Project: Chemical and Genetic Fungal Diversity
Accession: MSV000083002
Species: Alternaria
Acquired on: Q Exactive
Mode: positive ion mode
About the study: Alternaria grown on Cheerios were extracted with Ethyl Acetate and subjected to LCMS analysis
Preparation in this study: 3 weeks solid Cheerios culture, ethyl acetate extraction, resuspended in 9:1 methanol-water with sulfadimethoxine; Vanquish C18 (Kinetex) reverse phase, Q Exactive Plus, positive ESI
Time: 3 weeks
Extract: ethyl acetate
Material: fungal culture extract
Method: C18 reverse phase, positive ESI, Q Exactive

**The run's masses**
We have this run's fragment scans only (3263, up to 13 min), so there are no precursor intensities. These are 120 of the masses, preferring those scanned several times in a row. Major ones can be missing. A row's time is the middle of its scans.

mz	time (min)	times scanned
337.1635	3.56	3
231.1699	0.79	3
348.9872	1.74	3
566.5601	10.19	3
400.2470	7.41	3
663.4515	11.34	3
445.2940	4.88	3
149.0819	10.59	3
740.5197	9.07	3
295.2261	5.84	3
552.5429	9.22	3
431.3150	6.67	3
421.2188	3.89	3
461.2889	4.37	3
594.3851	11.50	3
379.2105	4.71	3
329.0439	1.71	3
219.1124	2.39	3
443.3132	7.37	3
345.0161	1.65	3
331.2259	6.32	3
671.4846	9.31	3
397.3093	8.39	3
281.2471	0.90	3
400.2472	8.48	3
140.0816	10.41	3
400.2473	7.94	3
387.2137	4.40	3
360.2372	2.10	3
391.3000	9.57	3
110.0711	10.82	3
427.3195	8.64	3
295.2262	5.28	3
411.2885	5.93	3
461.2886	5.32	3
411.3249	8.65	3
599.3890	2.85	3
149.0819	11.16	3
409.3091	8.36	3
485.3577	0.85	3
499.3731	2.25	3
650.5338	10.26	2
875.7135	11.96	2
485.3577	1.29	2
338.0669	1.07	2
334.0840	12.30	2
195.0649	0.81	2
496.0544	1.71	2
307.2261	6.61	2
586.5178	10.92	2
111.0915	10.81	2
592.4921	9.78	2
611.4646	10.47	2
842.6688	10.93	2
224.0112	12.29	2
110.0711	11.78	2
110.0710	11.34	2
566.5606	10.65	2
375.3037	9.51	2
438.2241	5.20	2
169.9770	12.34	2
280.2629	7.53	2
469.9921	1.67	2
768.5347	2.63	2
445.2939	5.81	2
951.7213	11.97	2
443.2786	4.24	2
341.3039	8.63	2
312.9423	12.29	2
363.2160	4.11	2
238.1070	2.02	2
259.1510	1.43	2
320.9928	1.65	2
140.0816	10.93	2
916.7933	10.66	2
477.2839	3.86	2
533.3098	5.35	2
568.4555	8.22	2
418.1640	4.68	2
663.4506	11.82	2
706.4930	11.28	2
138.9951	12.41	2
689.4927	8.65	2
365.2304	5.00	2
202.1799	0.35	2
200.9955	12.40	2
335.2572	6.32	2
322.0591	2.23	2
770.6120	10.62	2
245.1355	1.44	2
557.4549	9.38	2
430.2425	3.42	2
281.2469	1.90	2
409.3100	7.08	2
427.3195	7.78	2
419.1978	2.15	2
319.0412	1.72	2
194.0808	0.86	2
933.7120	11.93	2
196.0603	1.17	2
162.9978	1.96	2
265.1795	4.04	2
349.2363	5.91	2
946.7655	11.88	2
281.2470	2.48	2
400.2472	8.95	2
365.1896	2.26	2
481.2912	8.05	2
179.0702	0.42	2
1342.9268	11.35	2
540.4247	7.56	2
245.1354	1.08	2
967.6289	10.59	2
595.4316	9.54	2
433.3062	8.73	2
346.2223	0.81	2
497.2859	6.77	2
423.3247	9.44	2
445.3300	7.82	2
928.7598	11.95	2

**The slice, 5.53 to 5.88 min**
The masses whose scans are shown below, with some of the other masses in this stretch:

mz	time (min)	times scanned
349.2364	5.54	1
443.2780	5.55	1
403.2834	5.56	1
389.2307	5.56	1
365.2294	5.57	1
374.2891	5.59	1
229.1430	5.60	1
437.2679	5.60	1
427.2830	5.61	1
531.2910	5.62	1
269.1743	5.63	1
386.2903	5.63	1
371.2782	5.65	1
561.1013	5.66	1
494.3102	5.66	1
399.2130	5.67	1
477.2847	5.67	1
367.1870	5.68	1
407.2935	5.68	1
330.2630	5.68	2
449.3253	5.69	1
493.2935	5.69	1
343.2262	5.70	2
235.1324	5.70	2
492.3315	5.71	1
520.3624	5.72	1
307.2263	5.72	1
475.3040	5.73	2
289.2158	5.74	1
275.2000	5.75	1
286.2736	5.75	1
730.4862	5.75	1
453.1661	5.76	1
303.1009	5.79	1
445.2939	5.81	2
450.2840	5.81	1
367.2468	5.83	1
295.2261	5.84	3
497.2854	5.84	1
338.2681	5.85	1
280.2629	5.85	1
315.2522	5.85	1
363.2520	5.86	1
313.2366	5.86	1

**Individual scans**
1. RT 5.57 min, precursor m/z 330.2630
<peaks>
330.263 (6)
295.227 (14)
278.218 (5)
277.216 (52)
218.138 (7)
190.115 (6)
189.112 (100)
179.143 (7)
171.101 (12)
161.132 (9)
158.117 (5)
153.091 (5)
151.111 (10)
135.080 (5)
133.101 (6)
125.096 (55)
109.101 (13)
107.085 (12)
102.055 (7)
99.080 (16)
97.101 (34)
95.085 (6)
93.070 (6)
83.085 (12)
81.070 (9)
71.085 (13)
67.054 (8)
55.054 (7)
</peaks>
Ion formula C18H36NO4+; adduct and structure open. Likely class: Fatty Acyls.
Peaks:
330.263 precursor
295.227 C18H31O3+
277.216 C18H29O2+
218.138 C10H20NO4+
189.112 C9H17O4+
179.143 C12H19O+
171.101 C9H15O3+
161.132 C12H17+
158.117 C8H16NO2+
153.091 C9H13O2+
151.111 C10H15O+
135.080 C9H11O+
133.101 C10H13+
125.096 C8H13O+
109.101 C8H13+
107.085 C8H11+
99.080 C6H11O+
97.101 C7H13+
95.085 C7H11+
93.070 C7H9+
83.085 C6H11+
81.070 C6H9+
71.085 C5H11+
67.054 C5H7+
55.054 C4H7+

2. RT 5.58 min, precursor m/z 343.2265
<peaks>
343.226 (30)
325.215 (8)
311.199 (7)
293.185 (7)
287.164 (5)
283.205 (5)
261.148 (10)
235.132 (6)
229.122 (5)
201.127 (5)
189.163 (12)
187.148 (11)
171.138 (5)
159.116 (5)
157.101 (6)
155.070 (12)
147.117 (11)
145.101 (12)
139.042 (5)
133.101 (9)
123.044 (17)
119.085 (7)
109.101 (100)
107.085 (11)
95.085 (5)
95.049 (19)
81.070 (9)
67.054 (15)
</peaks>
Ion formula C22H31O3+; adduct and structure open. Likely class: Prenol lipids.
Peaks:
343.226 precursor
325.215 C22H29O2+
311.199 C21H27O2+
287.164 C18H23O3+
283.205 C20H27O+
261.148 C16H21O3+
235.132 C14H19O3+
229.122 C15H17O2+
201.127 C14H17O+
189.163 C14H21+
187.148 C14H19+
171.138 C10H19O2+
159.116 C12H15+
157.101 C12H13+
155.070 C8H11O3+
147.117 C11H15+
145.101 C11H13+
133.101 C10H13+
123.044 C7H7O2+
119.085 C9H11+
109.101 C8H13+
107.085 C8H11+
95.085 C7H11+
95.049 C6H7O+
81.070 C6H9+
67.054 C5H7+

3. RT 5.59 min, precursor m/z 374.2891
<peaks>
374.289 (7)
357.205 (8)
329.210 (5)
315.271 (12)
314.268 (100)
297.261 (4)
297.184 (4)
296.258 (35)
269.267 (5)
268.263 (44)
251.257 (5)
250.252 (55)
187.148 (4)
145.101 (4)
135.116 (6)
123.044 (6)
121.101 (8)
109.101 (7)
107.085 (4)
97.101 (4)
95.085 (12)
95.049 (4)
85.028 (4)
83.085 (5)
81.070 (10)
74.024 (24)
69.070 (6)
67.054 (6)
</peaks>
Ion C20H40NO5+, likely [M+H]+ of C20H39NO5; structure open. Likely class: Carboxylic acids and derivatives.
Possible structures for C20H39NO5 [M+H]+ (probability):
CCCCCCCCCCCCCC(CC(O)C(N)C(=O)O)OC(C)=O (in silico) 0.12
other 0.88
Peaks:
374.289 precursor
314.268 C18H36NO3+
296.258 C18H34NO2+
268.263 C17H34NO+
250.252 C17H32N+
187.148 C14H19+
135.116 C10H15+
123.044 C7H7O2+
109.101 C8H13+
107.085 C8H11+
95.085 C7H11+
95.049 C6H7O+
83.085 C6H11+
81.070 C6H9+
74.024 C2H4NO2+
69.070 C5H9+
67.054 C5H7+

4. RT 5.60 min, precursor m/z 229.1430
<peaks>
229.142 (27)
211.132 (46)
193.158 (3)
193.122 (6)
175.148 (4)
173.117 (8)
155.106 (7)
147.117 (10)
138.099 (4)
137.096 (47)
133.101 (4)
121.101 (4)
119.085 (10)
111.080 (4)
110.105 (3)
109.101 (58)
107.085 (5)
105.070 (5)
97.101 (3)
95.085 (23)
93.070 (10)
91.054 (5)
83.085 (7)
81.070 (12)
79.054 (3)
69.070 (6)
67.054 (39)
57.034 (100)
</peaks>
Ion C12H21O4+, likely [M+H]+ of C12H20O4; structure open.
Peaks:
229.142 precursor
211.132 C12H19O3+
193.122 C12H17O2+
173.117 C9H17O3+
155.106 C9H15O2+
147.117 C11H15+
137.096 C9H13O+
133.101 C10H13+
119.085 C9H11+
109.101 C8H13+
107.085 C8H11+
105.070 C8H9+
95.085 C7H11+
93.070 C7H9+
91.054 C7H7+
83.085 C6H11+
81.070 C6H9+
69.070 C5H9+
67.054 C5H7+
57.034 C3H5O+

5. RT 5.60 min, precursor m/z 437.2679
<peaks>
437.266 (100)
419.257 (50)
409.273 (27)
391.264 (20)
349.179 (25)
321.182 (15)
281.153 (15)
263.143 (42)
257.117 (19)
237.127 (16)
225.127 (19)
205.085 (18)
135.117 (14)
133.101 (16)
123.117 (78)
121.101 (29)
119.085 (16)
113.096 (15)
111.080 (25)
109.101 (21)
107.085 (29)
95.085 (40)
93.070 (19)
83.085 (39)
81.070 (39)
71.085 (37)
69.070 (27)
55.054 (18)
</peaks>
Ion formula C28H37O4+; adduct and structure open.
Peaks:
437.266 precursor
419.257 C28H35O3+
409.273 C27H37O3+
349.179 C23H25O3+
281.153 C19H21O2+
263.143 C19H19O+
257.117 C16H17O3+
237.127 C17H17O+
225.127 C16H17O+
205.085 C12H13O3+
135.117 C10H15+
133.101 C10H13+
123.117 C9H15+
119.085 C9H11+
113.096 C7H13O+
111.080 C7H11O+
109.101 C8H13+
107.085 C8H11+
95.085 C7H11+
93.070 C7H9+
83.085 C6H11+
81.070 C6H9+
71.085 C5H11+
69.070 C5H9+
55.054 C4H7+

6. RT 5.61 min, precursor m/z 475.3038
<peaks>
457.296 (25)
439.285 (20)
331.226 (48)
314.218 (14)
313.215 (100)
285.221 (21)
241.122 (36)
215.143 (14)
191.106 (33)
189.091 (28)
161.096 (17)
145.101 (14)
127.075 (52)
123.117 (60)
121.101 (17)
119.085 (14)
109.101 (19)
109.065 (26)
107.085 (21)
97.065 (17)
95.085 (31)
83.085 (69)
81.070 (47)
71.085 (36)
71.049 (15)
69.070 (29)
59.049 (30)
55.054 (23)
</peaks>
Tentative composition C28H43O6+.
Peaks:
439.285 C28H39O4+
331.226 C21H31O3+
313.215 C21H29O2+
285.221 C20H29O+
241.122 C16H17O2+
215.143 C15H19O+
191.106 C12H15O2+
189.091 C12H13O2+
161.096 C11H13O+
145.101 C11H13+
127.075 C7H11O2+
123.117 C9H15+
119.085 C9H11+
109.101 C8H13+
109.065 C7H9O+
107.085 C8H11+
97.065 C6H9O+
95.085 C7H11+
83.085 C6H11+
81.070 C6H9+
71.085 C5H11+
71.049 C4H7O+
69.070 C5H9+
59.049 C3H7O+
55.054 C4H7+

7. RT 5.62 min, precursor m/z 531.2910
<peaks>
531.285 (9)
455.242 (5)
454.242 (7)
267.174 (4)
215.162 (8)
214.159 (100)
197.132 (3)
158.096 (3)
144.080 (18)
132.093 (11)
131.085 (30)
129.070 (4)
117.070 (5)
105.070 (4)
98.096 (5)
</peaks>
Low-mass fragments fit 144.080 C10H10N+, 131.085 C10H11+, 117.070 C9H9+. Formula candidates: C25H43N2O10+ 0.47. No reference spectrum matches.

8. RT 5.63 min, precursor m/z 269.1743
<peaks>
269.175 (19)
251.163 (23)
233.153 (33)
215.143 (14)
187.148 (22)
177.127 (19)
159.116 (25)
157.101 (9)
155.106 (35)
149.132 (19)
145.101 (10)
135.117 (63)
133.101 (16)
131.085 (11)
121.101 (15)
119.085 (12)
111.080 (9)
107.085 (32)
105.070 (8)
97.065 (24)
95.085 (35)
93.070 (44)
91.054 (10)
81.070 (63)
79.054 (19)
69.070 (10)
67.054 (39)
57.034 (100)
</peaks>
Ion formula C15H25O4+; adduct and structure open.
Peaks:
269.175 precursor
251.163 C15H23O3+
233.153 C15H21O2+
215.143 C15H19O+
187.148 C14H19+
177.127 C12H17O+
159.116 C12H15+
157.101 C12H13+
155.106 C9H15O2+
149.132 C11H17+
145.101 C11H13+
135.117 C10H15+
133.101 C10H13+
131.085 C10H11+
119.085 C9H11+
111.080 C7H11O+
107.085 C8H11+
105.070 C8H9+
97.065 C6H9O+
95.085 C7H11+
93.070 C7H9+
91.054 C7H7+
81.070 C6H9+
79.054 C6H7+
69.070 C5H9+
67.054 C5H7+
57.034 C3H5O+

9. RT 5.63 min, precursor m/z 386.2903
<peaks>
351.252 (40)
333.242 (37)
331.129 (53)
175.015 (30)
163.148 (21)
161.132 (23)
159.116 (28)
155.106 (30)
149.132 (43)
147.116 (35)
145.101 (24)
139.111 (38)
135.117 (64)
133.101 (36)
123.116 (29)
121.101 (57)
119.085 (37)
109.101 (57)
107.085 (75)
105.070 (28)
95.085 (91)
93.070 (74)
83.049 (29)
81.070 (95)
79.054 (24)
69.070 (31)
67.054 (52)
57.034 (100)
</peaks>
Ion C21H40NO5+, likely [M+NH4]+ of C21H36O5; structure open. Likely class: Fatty Acyls.
Peaks:
351.252 C21H35O4+
333.242 C21H33O3+
163.148 C12H19+
161.132 C12H17+
159.116 C12H15+
155.106 C9H15O2+
149.132 C11H17+
147.116 C11H15+
145.101 C11H13+
139.111 C9H15O+
135.117 C10H15+
133.101 C10H13+
123.116 C9H15+
119.085 C9H11+
109.101 C8H13+
107.085 C8H11+
105.070 C8H9+
95.085 C7H11+
93.070 C7H9+
83.049 C5H7O+
81.070 C6H9+
79.054 C6H7+
69.070 C5H9+
67.054 C5H7+
57.034 C3H5O+

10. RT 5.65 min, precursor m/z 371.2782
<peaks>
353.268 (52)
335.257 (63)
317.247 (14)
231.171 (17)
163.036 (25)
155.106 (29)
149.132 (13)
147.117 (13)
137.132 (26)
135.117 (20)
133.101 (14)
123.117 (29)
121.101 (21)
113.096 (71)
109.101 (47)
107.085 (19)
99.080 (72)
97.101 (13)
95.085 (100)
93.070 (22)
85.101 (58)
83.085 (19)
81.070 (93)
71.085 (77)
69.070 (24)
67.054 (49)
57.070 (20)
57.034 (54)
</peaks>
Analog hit: FA 18:1;O2 | [M+H]+ | delta +56.0262 | +C3H4O. So [M+H]+ of C21H38O5. The link is tentative.
Peaks:
335.257 C21H35O3+
317.247 C21H33O2+
155.106 C9H15O2+
149.132 C11H17+
147.117 C11H15+
137.132 C10H17+
135.117 C10H15+
133.101 C10H13+
123.117 C9H15+
113.096 C7H13O+
109.101 C8H13+
107.085 C8H11+
99.080 C6H11O+
97.101 C7H13+
95.085 C7H11+
93.070 C7H9+
85.101 C6H13+
83.085 C6H11+
81.070 C6H9+
71.085 C5H11+
69.070 C5H9+
67.054 C5H7+
57.070 C4H9+

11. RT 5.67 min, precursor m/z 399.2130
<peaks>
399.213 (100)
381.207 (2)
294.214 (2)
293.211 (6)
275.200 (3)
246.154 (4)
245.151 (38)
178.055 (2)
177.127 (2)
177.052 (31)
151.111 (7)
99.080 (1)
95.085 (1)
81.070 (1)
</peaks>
Ion C22H32NaO5+, likely [M+Na]+ of C22H32O5; structure open.
Peaks:
399.213 precursor
293.211 C18H29O3+
275.200 C18H27O2+
245.151 C14H22NaO2+
177.127 C12H17O+
177.052 C8H10NaO3+
151.111 C10H15O+

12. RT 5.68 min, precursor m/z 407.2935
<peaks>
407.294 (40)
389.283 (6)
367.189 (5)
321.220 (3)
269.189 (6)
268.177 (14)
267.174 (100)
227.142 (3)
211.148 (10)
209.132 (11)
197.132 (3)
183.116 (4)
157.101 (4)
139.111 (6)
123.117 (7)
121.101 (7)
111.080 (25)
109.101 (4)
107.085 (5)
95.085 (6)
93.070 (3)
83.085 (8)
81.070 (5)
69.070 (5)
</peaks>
Tentative composition C28H39O2+.
Peaks:
407.294 precursor
389.283 C28H37O+
269.189 C19H25O+
267.174 C19H23O+
211.148 C16H19+
209.132 C16H17+
183.116 C14H15+
157.101 C12H13+
139.111 C9H15O+
123.117 C9H15+
111.080 C7H11O+
109.101 C8H13+
107.085 C8H11+
95.085 C7H11+
83.085 C6H11+
81.070 C6H9+
69.070 C5H9+

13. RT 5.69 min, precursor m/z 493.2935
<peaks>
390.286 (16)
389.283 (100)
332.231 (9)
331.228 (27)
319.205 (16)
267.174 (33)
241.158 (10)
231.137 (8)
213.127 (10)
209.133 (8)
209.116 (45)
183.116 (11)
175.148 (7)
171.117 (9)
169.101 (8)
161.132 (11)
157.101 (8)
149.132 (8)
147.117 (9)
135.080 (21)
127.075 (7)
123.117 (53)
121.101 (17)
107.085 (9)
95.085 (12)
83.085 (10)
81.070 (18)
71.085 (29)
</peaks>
Formula candidates: C31H41O5+ 0.67. Under C31H41O5+: peaks explained: 389.283 C28H37O+, 319.205 C23H27O+, 267.174 C19H23O+, 241.158 C17H21O+, 231.137 C15H19O2+, 213.127 C15H17O+, 209.133 C16H17+, 209.116 C12H17O3+, 183.116 C14H15+, 175.148 C13H19+, 171.117 C13H15+, 169.101 C13H13+, 161.132 C12H17+, 157.101 C12H13+, 149.132 C11H17+, 147.117 C11H15+, 135.080 C9H11O+, 127.075 C7H11O2+, 123.117 C9H15+, 107.085 C8H11+, 95.085 C7H11+, 83.085 C6H11+, 81.070 C6H9+, 71.085 C5H11+. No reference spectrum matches.

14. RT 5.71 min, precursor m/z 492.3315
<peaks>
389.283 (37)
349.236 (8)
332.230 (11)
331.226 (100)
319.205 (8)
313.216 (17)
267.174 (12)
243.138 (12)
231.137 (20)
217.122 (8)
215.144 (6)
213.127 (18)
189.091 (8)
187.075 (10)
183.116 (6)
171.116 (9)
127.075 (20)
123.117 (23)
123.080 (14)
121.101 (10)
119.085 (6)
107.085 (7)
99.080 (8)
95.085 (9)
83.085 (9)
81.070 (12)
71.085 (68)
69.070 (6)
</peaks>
Ion formula C28H46NO6+; adduct and structure open. This scan alone may not settle the call.
Peaks:
349.236 C21H33O4+
331.226 C21H31O3+
313.216 C21H29O2+
267.174 C19H23O+
243.138 C16H19O2+
231.137 C15H19O2+
217.122 C14H17O2+
213.127 C15H17O+
189.091 C12H13O2+
187.075 C12H11O2+
183.116 C14H15+
171.116 C13H15+
127.075 C7H11O2+
123.117 C9H15+
123.080 C8H11O+
119.085 C9H11+
107.085 C8H11+
99.080 C6H11O+
95.085 C7H11+
83.085 C6H11+
81.070 C6H9+
71.085 C5H11+
69.070 C5H9+

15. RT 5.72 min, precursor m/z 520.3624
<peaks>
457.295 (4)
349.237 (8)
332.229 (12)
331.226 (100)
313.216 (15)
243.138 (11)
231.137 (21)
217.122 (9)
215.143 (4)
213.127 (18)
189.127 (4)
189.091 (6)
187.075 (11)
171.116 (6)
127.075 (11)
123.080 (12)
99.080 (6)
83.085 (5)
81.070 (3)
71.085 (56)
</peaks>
Tentative composition C30H50NO6+. This ion alone may not settle the call.
Peaks:
349.237 C21H33O4+
331.226 C21H31O3+
313.216 C21H29O2+
243.138 C16H19O2+
231.137 C15H19O2+
217.122 C14H17O2+
215.143 C15H19O+
213.127 C15H17O+
189.127 C13H17O+
189.091 C12H13O2+
187.075 C12H11O2+
171.116 C13H15+
127.075 C7H11O2+
123.080 C8H11O+
99.080 C6H11O+
83.085 C6H11+
71.085 C5H11+

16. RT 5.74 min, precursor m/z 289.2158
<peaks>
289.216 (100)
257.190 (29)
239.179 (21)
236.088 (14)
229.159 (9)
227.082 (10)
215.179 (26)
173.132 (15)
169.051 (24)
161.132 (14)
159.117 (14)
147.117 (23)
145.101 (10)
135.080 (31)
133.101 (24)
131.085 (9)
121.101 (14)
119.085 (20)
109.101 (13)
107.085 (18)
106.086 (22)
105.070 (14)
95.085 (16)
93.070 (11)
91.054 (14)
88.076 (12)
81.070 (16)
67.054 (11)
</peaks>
Ion formula C19H29O2+; adduct and structure open.
Peaks:
289.216 precursor
257.190 C18H25O+
239.179 C18H23+
229.159 C16H21O+
215.179 C16H23+
173.132 C13H17+
161.132 C12H17+
159.117 C12H15+
147.117 C11H15+
145.101 C11H13+
135.080 C9H11O+
133.101 C10H13+
131.085 C10H11+
119.085 C9H11+
109.101 C8H13+
107.085 C8H11+
105.070 C8H9+
95.085 C7H11+
93.070 C7H9+
91.054 C7H7+
81.070 C6H9+
67.054 C5H7+

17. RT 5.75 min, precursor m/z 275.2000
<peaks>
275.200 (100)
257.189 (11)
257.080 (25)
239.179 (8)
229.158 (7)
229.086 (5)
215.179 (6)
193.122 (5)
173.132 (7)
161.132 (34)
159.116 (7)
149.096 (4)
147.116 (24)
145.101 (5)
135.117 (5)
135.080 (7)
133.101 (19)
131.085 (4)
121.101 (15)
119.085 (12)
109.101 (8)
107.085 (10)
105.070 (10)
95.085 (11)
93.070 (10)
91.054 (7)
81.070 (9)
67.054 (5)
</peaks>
Ion formula C18H27O2+; adduct and structure open. Likely class: Fatty Acyls.
Peaks:
275.200 precursor
257.189 C18H25O+
239.179 C18H23+
229.158 C16H21O+
215.179 C16H23+
193.122 C12H17O2+
173.132 C13H17+
161.132 C12H17+
159.116 C12H15+
149.096 C10H13O+
147.116 C11H15+
145.101 C11H13+
135.117 C10H15+
135.080 C9H11O+
133.101 C10H13+
131.085 C10H11+
119.085 C9H11+
109.101 C8H13+
107.085 C8H11+
105.070 C8H9+
95.085 C7H11+
93.070 C7H9+
91.054 C7H7+
81.070 C6H9+
67.054 C5H7+

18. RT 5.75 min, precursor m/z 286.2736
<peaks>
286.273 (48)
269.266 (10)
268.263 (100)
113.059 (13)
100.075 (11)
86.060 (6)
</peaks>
Ion C17H36NO2+, likely [M+H]+ of C17H35NO2; structure open.
Peaks:
286.273 precursor
268.263 C17H34NO+
113.059 C6H9O2+
100.075 C5H10NO+
86.060 C4H8NO+

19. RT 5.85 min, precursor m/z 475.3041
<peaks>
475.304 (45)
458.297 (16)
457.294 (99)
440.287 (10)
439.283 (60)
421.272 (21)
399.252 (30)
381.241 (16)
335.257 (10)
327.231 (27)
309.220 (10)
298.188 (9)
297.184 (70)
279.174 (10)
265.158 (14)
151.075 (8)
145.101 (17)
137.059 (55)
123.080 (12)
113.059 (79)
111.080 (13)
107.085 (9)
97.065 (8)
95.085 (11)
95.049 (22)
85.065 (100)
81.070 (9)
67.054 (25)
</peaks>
Ion formula C28H43O6+; adduct and structure open.
Peaks:
475.304 precursor
457.294 C28H41O5+
439.283 C28H39O4+
421.272 C28H37O3+
399.252 C25H35O4+
381.241 C25H33O3+
335.257 C21H35O3+
327.231 C22H31O2+
309.220 C22H29O+
297.184 C20H25O2+
151.075 C9H11O2+
145.101 C11H13+
137.059 C8H9O2+
123.080 C8H11O+
113.059 C6H9O2+
111.080 C7H11O+
107.085 C8H11+
97.065 C6H9O+
95.085 C7H11+
95.049 C6H7O+
85.065 C5H9O+
81.070 C6H9+
67.054 C5H7+

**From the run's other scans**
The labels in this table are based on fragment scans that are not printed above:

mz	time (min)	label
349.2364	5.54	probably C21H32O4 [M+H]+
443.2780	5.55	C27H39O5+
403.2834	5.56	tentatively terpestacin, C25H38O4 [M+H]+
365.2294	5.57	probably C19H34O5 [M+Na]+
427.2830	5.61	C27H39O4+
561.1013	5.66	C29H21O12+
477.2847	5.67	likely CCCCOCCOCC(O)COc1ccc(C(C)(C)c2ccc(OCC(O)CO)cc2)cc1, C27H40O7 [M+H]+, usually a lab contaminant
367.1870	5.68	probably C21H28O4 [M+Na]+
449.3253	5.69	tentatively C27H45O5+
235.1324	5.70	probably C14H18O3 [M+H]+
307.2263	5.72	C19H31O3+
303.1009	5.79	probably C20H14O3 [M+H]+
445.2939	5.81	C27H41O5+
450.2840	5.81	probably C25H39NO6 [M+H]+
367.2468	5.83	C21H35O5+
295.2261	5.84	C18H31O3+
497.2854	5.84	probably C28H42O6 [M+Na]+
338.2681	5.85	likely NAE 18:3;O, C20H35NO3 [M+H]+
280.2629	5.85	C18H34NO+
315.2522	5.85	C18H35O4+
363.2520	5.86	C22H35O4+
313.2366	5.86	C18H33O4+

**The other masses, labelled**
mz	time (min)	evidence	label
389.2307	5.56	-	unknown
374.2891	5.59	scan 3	probably C20H39NO5 [M+H]+
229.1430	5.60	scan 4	probably C12H20O4 [M+H]+
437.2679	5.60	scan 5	C28H37O4+
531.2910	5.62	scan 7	unknown
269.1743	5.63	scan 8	C15H25O4+
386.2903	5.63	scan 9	probably C21H36O5 [M+NH4]+
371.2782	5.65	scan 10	probably C21H38O5 [M+H]+
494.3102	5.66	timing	probably [M+NH4]+ of the molecule that gives 477.2847 (C27H40O7), usually a lab contaminant
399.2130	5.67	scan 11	probably C22H32O5 [M+Na]+
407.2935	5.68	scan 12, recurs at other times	tentatively C28H39O2+ (perhaps background, or a peak's tail)
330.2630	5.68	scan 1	C18H36NO4+
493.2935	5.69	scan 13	unknown
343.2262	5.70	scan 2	C22H31O3+
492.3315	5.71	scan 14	probably C28H46NO6+
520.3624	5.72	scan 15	tentatively C30H50NO6+
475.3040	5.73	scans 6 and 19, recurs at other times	tentatively C28H43O6+ (perhaps background, or a peak's tail)
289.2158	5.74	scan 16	C19H29O2+
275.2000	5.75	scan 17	C18H27O2+
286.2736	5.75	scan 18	probably C17H35NO2 [M+H]+
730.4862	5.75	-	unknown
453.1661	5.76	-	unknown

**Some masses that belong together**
- At 5.67 min, 2 masses probably come from one molecule, likely CCCCOCCOCC(O)COc1ccc(C(C)(C)c2ccc(OCC(O)CO)cc2)cc1 (C27H40O7), usually a lab contaminant: 477.2847 [M+H]+ and 494.3102 [M+NH4]+.